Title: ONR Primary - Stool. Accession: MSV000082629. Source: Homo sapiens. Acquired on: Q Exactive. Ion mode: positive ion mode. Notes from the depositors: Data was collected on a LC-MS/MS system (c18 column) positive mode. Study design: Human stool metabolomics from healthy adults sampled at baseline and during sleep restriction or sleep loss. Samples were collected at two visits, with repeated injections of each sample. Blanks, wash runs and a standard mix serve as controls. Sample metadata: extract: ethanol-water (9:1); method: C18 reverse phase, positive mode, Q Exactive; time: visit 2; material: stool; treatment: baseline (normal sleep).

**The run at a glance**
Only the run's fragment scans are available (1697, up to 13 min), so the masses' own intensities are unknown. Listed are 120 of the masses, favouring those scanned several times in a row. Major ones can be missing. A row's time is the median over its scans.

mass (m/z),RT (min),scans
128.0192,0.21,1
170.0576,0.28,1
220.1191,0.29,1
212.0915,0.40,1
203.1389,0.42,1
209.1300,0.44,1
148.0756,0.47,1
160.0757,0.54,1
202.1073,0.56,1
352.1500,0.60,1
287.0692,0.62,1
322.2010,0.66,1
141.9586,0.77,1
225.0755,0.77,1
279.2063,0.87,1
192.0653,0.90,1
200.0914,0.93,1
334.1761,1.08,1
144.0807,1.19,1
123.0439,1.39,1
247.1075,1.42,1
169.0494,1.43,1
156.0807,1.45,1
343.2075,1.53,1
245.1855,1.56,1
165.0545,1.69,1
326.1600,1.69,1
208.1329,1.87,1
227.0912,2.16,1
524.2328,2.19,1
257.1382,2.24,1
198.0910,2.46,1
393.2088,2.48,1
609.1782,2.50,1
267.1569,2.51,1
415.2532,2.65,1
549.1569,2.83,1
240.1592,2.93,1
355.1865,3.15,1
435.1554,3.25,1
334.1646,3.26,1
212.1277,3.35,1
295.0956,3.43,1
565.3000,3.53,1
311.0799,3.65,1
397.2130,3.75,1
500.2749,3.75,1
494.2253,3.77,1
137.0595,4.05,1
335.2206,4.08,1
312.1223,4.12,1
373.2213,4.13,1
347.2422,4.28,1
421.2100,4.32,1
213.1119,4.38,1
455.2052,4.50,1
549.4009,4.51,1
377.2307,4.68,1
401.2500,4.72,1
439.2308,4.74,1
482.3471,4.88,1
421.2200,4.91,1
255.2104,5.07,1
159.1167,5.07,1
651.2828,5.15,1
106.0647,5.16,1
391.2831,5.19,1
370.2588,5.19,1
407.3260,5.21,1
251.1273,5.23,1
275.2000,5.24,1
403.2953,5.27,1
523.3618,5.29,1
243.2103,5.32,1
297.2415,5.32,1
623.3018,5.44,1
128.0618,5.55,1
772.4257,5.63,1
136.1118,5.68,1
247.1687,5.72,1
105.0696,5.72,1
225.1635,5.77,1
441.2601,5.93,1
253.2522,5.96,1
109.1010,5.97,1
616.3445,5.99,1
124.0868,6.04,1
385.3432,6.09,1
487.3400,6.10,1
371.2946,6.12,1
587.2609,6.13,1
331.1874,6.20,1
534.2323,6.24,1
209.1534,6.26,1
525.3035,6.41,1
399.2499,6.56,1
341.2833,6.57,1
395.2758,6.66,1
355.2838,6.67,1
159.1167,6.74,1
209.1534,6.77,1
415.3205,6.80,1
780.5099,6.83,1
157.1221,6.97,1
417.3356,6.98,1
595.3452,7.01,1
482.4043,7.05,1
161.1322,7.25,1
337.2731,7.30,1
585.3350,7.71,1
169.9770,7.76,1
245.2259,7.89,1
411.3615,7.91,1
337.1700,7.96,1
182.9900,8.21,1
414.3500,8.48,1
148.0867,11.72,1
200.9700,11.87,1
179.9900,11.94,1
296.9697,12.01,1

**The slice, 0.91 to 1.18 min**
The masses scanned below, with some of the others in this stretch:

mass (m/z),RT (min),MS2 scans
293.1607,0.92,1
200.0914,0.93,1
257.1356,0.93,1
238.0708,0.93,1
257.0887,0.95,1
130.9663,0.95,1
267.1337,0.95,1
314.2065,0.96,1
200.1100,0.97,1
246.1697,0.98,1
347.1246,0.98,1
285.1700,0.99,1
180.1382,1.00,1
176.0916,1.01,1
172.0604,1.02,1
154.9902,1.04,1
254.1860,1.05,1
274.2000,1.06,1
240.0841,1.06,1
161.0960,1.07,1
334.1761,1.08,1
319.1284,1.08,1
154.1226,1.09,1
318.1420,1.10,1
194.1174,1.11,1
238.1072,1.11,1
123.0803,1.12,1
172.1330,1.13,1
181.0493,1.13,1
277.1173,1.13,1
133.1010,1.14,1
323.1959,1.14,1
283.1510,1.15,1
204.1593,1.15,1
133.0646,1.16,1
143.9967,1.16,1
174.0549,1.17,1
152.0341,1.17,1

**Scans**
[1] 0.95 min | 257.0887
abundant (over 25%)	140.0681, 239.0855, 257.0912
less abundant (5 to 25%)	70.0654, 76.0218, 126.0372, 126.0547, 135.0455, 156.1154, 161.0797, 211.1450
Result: Fragments with one fitting formula: 126.0547 C6H8NO2+, 70.0654 C4H8N+. Commonly read as 70.0654 (proline immonium), though other structures fit. No formula scored well. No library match.

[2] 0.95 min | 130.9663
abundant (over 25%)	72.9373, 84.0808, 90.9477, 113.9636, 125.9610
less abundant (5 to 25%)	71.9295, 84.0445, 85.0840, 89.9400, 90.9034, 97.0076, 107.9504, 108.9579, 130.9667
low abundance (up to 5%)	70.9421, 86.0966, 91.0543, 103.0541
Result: Reads as inorganic or metal-containing ion.

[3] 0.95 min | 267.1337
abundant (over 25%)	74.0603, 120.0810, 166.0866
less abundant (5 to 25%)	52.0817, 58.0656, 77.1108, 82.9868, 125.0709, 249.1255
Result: Tentative: H-Thr-Phe-OH (C13H18N2O4, [M+H]+), C(=O)(O)C(Cc1ccccc1)NC(=O)C(N)C(C)O, or a close isomer. Class: Organic acids and derivatives / Carboxylic acids and derivatives.
Annotated peaks: 58.0656: C3H8N+; 74.0603: C3H8NO+; 120.0810: C8H10N+; 166.0866: C9H12NO2+

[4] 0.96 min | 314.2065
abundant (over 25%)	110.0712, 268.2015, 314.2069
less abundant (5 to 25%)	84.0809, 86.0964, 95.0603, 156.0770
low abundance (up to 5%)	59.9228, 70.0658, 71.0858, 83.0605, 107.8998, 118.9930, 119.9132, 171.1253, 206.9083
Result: Composition C15H28N3O4+; not identified further.
Annotated peaks: 70.0658: C4H8N+; 71.0858: C5H11+; 83.0605: C4H7N2+; 84.0809: C5H10N+; 86.0964: C5H12N+; 95.0603: C5H7N2+; 110.0712: C5H8N3+; 156.0770: C6H10N3O2+; 268.2015: C14H26N3O2+; 314.2069: precursor

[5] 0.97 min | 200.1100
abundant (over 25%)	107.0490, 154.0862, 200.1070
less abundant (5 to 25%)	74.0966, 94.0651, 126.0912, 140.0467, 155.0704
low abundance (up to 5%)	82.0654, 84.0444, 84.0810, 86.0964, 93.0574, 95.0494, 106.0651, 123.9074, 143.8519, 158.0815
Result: Fragments with one fitting formula: 126.0912 C7H12NO+, 95.0494 C6H7O+, 94.0651 C6H8N+, 86.0964 C5H12N+, 84.0810 C5H10N+, 84.0444 C4H6NO+, 82.0654 C5H8N+, 74.0966 C4H12N+. No formula scored well. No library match.

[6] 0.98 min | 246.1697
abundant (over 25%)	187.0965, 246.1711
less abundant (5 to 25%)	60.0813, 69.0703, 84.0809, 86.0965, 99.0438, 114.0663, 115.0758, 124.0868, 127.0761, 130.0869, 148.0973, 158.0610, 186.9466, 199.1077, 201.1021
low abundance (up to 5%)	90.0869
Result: Composition C12H24NO4+; not identified further.
Annotated peaks: 60.0813: C3H10N+; 69.0703: C5H9+; 84.0809: C5H10N+; 86.0965: C5H12N+; 99.0438: C5H7O2+; 115.0758: C6H11O2+; 127.0761: C7H11O2+; 130.0869: C6H12NO2+; 148.0973: C6H14NO3+; 187.0965: C9H15O4+; 246.1711: precursor

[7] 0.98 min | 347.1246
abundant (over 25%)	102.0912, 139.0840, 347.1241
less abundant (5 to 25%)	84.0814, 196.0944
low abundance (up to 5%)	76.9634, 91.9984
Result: Ion formula probably C17H19N2O6+. A better scan would help confirm this.

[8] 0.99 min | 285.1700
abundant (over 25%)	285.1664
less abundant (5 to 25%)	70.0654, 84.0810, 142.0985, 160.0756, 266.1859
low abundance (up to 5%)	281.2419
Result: Fragments with one fitting formula: 84.0810 C5H10N+, 70.0654 C4H8N+. Commonly read as 84.0810 (lysine or pipecolate immonium), 70.0654 (proline immonium), though other structures fit. No formula scored well. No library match.

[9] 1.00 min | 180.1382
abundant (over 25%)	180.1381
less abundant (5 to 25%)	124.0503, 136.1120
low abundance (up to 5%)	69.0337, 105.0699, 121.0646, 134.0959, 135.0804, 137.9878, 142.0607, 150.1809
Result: Composition C11H18NO+; not identified further.
Annotated peaks: 69.0337: C4H5O+; 105.0699: C8H9+; 121.0646: C8H9O+; 134.0959: C9H12N+; 135.0804: C9H11O+; 136.1120: C9H14N+; 180.1381: precursor

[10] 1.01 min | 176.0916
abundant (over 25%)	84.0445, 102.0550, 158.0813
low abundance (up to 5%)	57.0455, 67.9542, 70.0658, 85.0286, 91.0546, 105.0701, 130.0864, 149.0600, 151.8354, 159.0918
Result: Likely formula C7H13NO4 ([M+H]+, ion C7H14NO4+). Class: Carboxylic acids and derivatives.
Annotated peaks: 84.0445: C4H6NO+; 102.0550: C4H8NO2+; 158.0813: C7H12NO3+
Ranked candidates for C7H13NO4 [M+H]+: 0.46 4-amino-5-ethoxy-5-oxopentanoic acid, CCOC(=O)C(N)CCC(=O)O; 0.08 Poly(gamma-ethyl L-glutamate), CCOC(=O)CCC(N)C(=O)O; 0.06 ethyl (3R,5R)-5-hydroxyoxazinane-3-carboxylate, CCOC(=O)C1CC(O)CON1; 0.40 something else

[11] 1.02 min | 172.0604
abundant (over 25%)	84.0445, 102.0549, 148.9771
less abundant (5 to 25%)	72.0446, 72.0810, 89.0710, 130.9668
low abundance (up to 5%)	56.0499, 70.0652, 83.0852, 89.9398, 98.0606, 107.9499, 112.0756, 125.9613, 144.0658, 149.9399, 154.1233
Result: Composition C7H10NO4+; not identified further. Class: Carboxylic acids and derivatives.
Annotated peaks: 72.0446: C3H6NO+; 72.0810: C4H10N+; 84.0445: C4H6NO+; 102.0549: C4H8NO2+
Ranked candidates for C7H11NO5 [M+H-H2O]+: 0.10 N-acetyl-dl-glutamic acid, CC(=O)NC(CCC(=O)O)C(=O)O; 0.90 something else

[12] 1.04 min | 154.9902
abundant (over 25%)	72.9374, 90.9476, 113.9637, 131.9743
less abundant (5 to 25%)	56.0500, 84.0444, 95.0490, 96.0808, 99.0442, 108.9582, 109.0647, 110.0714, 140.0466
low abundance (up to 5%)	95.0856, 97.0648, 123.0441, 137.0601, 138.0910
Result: Reads as inorganic or metal-containing ion.

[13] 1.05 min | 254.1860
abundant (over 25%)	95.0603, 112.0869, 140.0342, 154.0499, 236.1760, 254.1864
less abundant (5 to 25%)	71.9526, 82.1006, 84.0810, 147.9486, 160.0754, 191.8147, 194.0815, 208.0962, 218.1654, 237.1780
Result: Likely formula C13H23N3O2 ([M+H]+, ion C13H24N3O2+). Class: Fatty Acyls.
Annotated peaks: 84.0810: C5H10N+; 95.0603: C5H7N2+; 112.0869: C5H10N3+; 218.1654: C13H20N3+; 236.1760: C13H22N3O+; 254.1864: precursor

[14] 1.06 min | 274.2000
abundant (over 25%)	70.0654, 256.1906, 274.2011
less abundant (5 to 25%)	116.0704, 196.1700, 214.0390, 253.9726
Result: Ion formula probably C14H28NO4+.
Annotated peaks: 70.0654: C4H8N+; 116.0704: C5H10NO2+; 196.1700: C12H22NO+; 256.1906: C14H26NO3+; 274.2011: precursor

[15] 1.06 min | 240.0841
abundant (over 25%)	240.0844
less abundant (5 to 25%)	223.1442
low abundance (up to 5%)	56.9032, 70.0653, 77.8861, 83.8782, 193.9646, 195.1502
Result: Composition C9H15NNaO5+; not identified further. Another ion of the same compound would help confirm this.

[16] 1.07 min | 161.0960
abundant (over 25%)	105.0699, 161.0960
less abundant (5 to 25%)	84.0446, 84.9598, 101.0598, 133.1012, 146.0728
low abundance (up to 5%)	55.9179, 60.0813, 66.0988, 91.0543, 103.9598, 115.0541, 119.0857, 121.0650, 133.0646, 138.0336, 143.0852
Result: Composition C11H13O+; not identified further.
Annotated peaks: 91.0543: C7H7+; 105.0699: C8H9+; 115.0541: C9H7+; 119.0857: C9H11+; 121.0650: C8H9O+; 133.0646: C9H9O+; 133.1012: C10H13+; 143.0852: C11H11+; 146.0728: C10H10O+•; 161.0960: precursor

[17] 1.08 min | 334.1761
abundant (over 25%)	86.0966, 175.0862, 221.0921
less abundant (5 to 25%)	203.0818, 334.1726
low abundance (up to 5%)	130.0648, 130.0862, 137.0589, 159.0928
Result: Likely formula C17H23N3O4 ([M+H]+, ion C17H24N3O4+). Class: Carboxylic acids and derivatives.
Annotated peaks: 86.0966: C5H12N+; 130.0862: C6H12NO2+; 137.0589: C8H9O2+; 175.0862: C10H11N2O+; 203.0818: C11H11N2O2+; 221.0921: C11H13N2O3+; 334.1726: precursor
Ranked candidates for C17H23N3O4 [M+H]+: 0.11 CC(C)CC(N)C(=O)NC(CC1C(=O)Nc2ccccc21)C(=O)O (in silico); 0.89 something else

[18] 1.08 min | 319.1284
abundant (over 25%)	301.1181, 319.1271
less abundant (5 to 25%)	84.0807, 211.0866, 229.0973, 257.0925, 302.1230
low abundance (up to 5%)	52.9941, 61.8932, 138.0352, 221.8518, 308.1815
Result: Ion formula probably C16H19N2O5+.
Annotated peaks: 84.0807: C5H10N+; 211.0866: C13H11N2O+; 229.0973: C13H13N2O2+; 257.0925: C14H13N2O3+; 301.1181: C16H17N2O4+; 319.1271: precursor

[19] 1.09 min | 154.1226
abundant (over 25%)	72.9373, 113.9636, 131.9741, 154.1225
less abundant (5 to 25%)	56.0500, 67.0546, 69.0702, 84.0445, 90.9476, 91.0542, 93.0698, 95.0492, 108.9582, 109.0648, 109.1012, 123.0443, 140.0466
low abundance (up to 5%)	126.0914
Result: Composition C9H16NO+; not identified further. Much of the strong signal is not assigned to this ion.

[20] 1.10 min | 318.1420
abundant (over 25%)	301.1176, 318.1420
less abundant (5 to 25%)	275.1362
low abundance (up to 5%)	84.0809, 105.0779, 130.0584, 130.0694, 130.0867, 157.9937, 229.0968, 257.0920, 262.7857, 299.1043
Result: Precursor loses HNCO to 275.1362. Fragments with one fitting formula: 130.0867 C6H12NO2+, 84.0809 C5H10N+. No formula scored well. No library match.

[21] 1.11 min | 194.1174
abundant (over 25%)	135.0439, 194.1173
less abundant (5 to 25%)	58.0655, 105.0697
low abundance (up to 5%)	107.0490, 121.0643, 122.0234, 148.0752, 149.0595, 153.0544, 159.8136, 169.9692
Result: Likely formula C11H16NO2 ([M]+, ion C11H16NO2+).
Annotated peaks: 58.0655: C3H8N+; 105.0697: C8H9+; 107.0490: C7H7O+; 135.0439: C8H7O2+; 194.1173: precursor
Ranked candidates for C11H16NO2 [M]+: 0.53 (4-carboxyphenyl)methyl-trimethylazanium, C[N+](C)(C)Cc1ccc(C(=O)O)cc1; 0.06 (3-carboxyphenyl)methyl-trimethylazanium, C[N+](C)(C)Cc1cccc(C(=O)O)c1; 0.41 something else

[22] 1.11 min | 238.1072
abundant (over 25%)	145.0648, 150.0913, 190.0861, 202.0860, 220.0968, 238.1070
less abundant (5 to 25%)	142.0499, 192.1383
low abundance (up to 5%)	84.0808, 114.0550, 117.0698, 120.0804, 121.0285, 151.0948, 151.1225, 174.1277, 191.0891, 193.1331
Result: Likely formula C12H15NO4 ([M+H]+, ion C12H16NO4+).
Annotated peaks: 84.0808: C5H10N+; 114.0550: C5H8NO2+; 117.0698: C9H9+; 142.0499: C6H8NO3+; 145.0648: C10H9O+; 150.0913: C9H12NO+; 190.0861: C11H12NO2+; 202.0860: C12H12NO2+; 220.0968: C12H14NO3+; 238.1070: precursor

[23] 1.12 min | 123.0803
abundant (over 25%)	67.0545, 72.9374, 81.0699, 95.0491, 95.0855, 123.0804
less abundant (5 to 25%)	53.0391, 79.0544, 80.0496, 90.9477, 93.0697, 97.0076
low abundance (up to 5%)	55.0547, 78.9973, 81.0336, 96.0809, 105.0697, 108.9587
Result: Composition C8H11O+; not identified further.
Annotated peaks: 53.0391: C4H5+; 55.0547: C4H7+; 67.0545: C5H7+; 79.0544: C6H7+; 81.0336: C5H5O+; 81.0699: C6H9+; 93.0697: C7H9+; 95.0491: C6H7O+; 95.0855: C7H11+; 105.0697: C8H9+; 123.0804: precursor

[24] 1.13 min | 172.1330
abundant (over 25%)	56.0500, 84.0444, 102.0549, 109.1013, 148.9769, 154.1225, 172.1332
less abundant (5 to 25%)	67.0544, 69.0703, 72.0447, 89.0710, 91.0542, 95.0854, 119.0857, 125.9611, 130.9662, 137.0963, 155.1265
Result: Likely formula C9H17NO2 ([M+H]+, ion C9H18NO2+).
Annotated peaks: 56.0500: C3H6N+; 67.0544: C5H7+; 69.0703: C5H9+; 72.0447: C3H6NO+; 84.0444: C4H6NO+; 91.0542: C7H7+; 95.0854: C7H11+; 102.0549: C4H8NO2+; 109.1013: C8H13+; 119.0857: C9H11+; 137.0963: C9H13O+; 154.1225: C9H16NO+; 172.1332: precursor

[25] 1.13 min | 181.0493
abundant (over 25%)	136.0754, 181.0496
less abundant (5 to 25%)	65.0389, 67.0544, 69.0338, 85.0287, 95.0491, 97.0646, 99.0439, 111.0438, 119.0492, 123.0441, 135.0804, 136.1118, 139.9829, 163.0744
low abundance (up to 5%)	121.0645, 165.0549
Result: Likely formula C9H8O4 ([M+H]+, ion C9H9O4+).

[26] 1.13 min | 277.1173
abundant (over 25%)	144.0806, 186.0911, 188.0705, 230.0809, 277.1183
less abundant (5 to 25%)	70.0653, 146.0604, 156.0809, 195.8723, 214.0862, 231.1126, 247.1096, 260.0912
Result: Composition C14H17N2O4+; not identified further.
Annotated peaks: 70.0653: C4H8N+; 144.0806: C10H10N+; 146.0604: C9H8NO+; 156.0809: C11H10N+; 186.0911: C12H12NO+; 188.0705: C11H10NO2+; 214.0862: C13H12NO2+; 230.0809: C13H12NO3+; 231.1126: C13H15N2O2+; 260.0912: C14H14NO4+; 277.1183: precursor

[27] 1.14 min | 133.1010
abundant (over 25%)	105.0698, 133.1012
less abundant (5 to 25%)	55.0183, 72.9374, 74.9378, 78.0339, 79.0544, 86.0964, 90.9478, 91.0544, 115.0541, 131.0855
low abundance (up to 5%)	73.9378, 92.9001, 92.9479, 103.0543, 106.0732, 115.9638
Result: Likely formula C10H14O ([M+H-H2O]+, ion C10H13+). A better scan would help confirm this.
Annotated peaks: 79.0544: C6H7+; 91.0544: C7H7+; 105.0698: C8H9+; 133.1012: precursor

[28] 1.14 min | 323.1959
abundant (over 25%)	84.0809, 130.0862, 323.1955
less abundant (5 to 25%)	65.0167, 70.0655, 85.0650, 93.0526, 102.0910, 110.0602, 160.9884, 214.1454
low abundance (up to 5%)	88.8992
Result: Ion formula probably C17H27N2O4+.
Annotated peaks: 70.0655: C4H8N+; 84.0809: C5H10N+; 85.0650: C5H9O+; 102.0910: C5H12NO+; 110.0602: C6H8NO+; 130.0862: C6H12NO2+; 323.1955: precursor

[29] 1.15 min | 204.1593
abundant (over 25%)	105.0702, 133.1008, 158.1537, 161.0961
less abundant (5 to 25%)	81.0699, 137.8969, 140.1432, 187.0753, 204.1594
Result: Likely formula C10H21NO3 ([M+H]+, ion C10H22NO3+). Class: Carboxylic acids and derivatives.
Annotated peaks: 81.0699: C6H9+; 105.0702: C8H9+; 133.1008: C10H13+; 140.1432: C9H18N+; 158.1537: C9H20NO+; 204.1594: precursor
Ranked candidates for C10H21NO3 [M+H]+: 0.17 NC(CCCCCCCCO)C(=O)O (in silico); 0.83 something else

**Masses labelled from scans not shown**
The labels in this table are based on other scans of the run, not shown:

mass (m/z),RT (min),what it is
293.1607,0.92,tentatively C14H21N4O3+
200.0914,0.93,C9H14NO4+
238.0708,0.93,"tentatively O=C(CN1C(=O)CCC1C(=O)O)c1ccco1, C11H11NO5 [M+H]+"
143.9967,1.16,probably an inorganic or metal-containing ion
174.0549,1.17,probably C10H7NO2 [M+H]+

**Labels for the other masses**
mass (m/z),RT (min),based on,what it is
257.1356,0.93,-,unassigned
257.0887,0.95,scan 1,unassigned
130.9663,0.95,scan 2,probably an inorganic or metal-containing ion
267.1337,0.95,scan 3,"tentatively H-Thr-Phe-OH or an isomer, C13H18N2O4 [M+H]+"
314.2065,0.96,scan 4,C15H28N3O4+
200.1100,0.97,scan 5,unassigned
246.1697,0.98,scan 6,C12H24NO4+
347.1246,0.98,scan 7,tentatively C17H19N2O6+
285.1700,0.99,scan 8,unassigned
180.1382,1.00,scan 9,C11H18NO+
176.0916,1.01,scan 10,probably C7H13NO4 [M+H]+
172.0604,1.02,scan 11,C7H10NO4+
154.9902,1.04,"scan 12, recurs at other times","probably an inorganic or metal-containing ion (perhaps background, or a peak's tail)"
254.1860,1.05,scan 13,probably C13H23N3O2 [M+H]+
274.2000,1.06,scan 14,tentatively C14H28NO4+
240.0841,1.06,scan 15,probably C9H15NNaO5+
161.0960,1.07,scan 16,C11H13O+
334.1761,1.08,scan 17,probably C17H23N3O4 [M+H]+
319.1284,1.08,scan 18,tentatively C16H19N2O5+
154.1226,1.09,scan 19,probably C9H16NO+ (the spectrum may be mixed)
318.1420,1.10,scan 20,unassigned
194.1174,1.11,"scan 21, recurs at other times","probably C11H16NO2 [M]+ (perhaps background, or a peak's tail)"
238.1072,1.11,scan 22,probably C12H15NO4 [M+H]+
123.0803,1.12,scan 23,C8H11O+
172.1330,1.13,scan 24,probably C9H17NO2 [M+H]+
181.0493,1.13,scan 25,probably C9H8O4 [M+H]+
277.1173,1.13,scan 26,C14H17N2O4+
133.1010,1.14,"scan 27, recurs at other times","probably C10H14O [M+H-H2O]+ (perhaps background, or a peak's tail)"
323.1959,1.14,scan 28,tentatively C17H27N2O4+
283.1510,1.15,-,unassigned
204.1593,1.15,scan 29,probably C10H21NO3 [M+H]+
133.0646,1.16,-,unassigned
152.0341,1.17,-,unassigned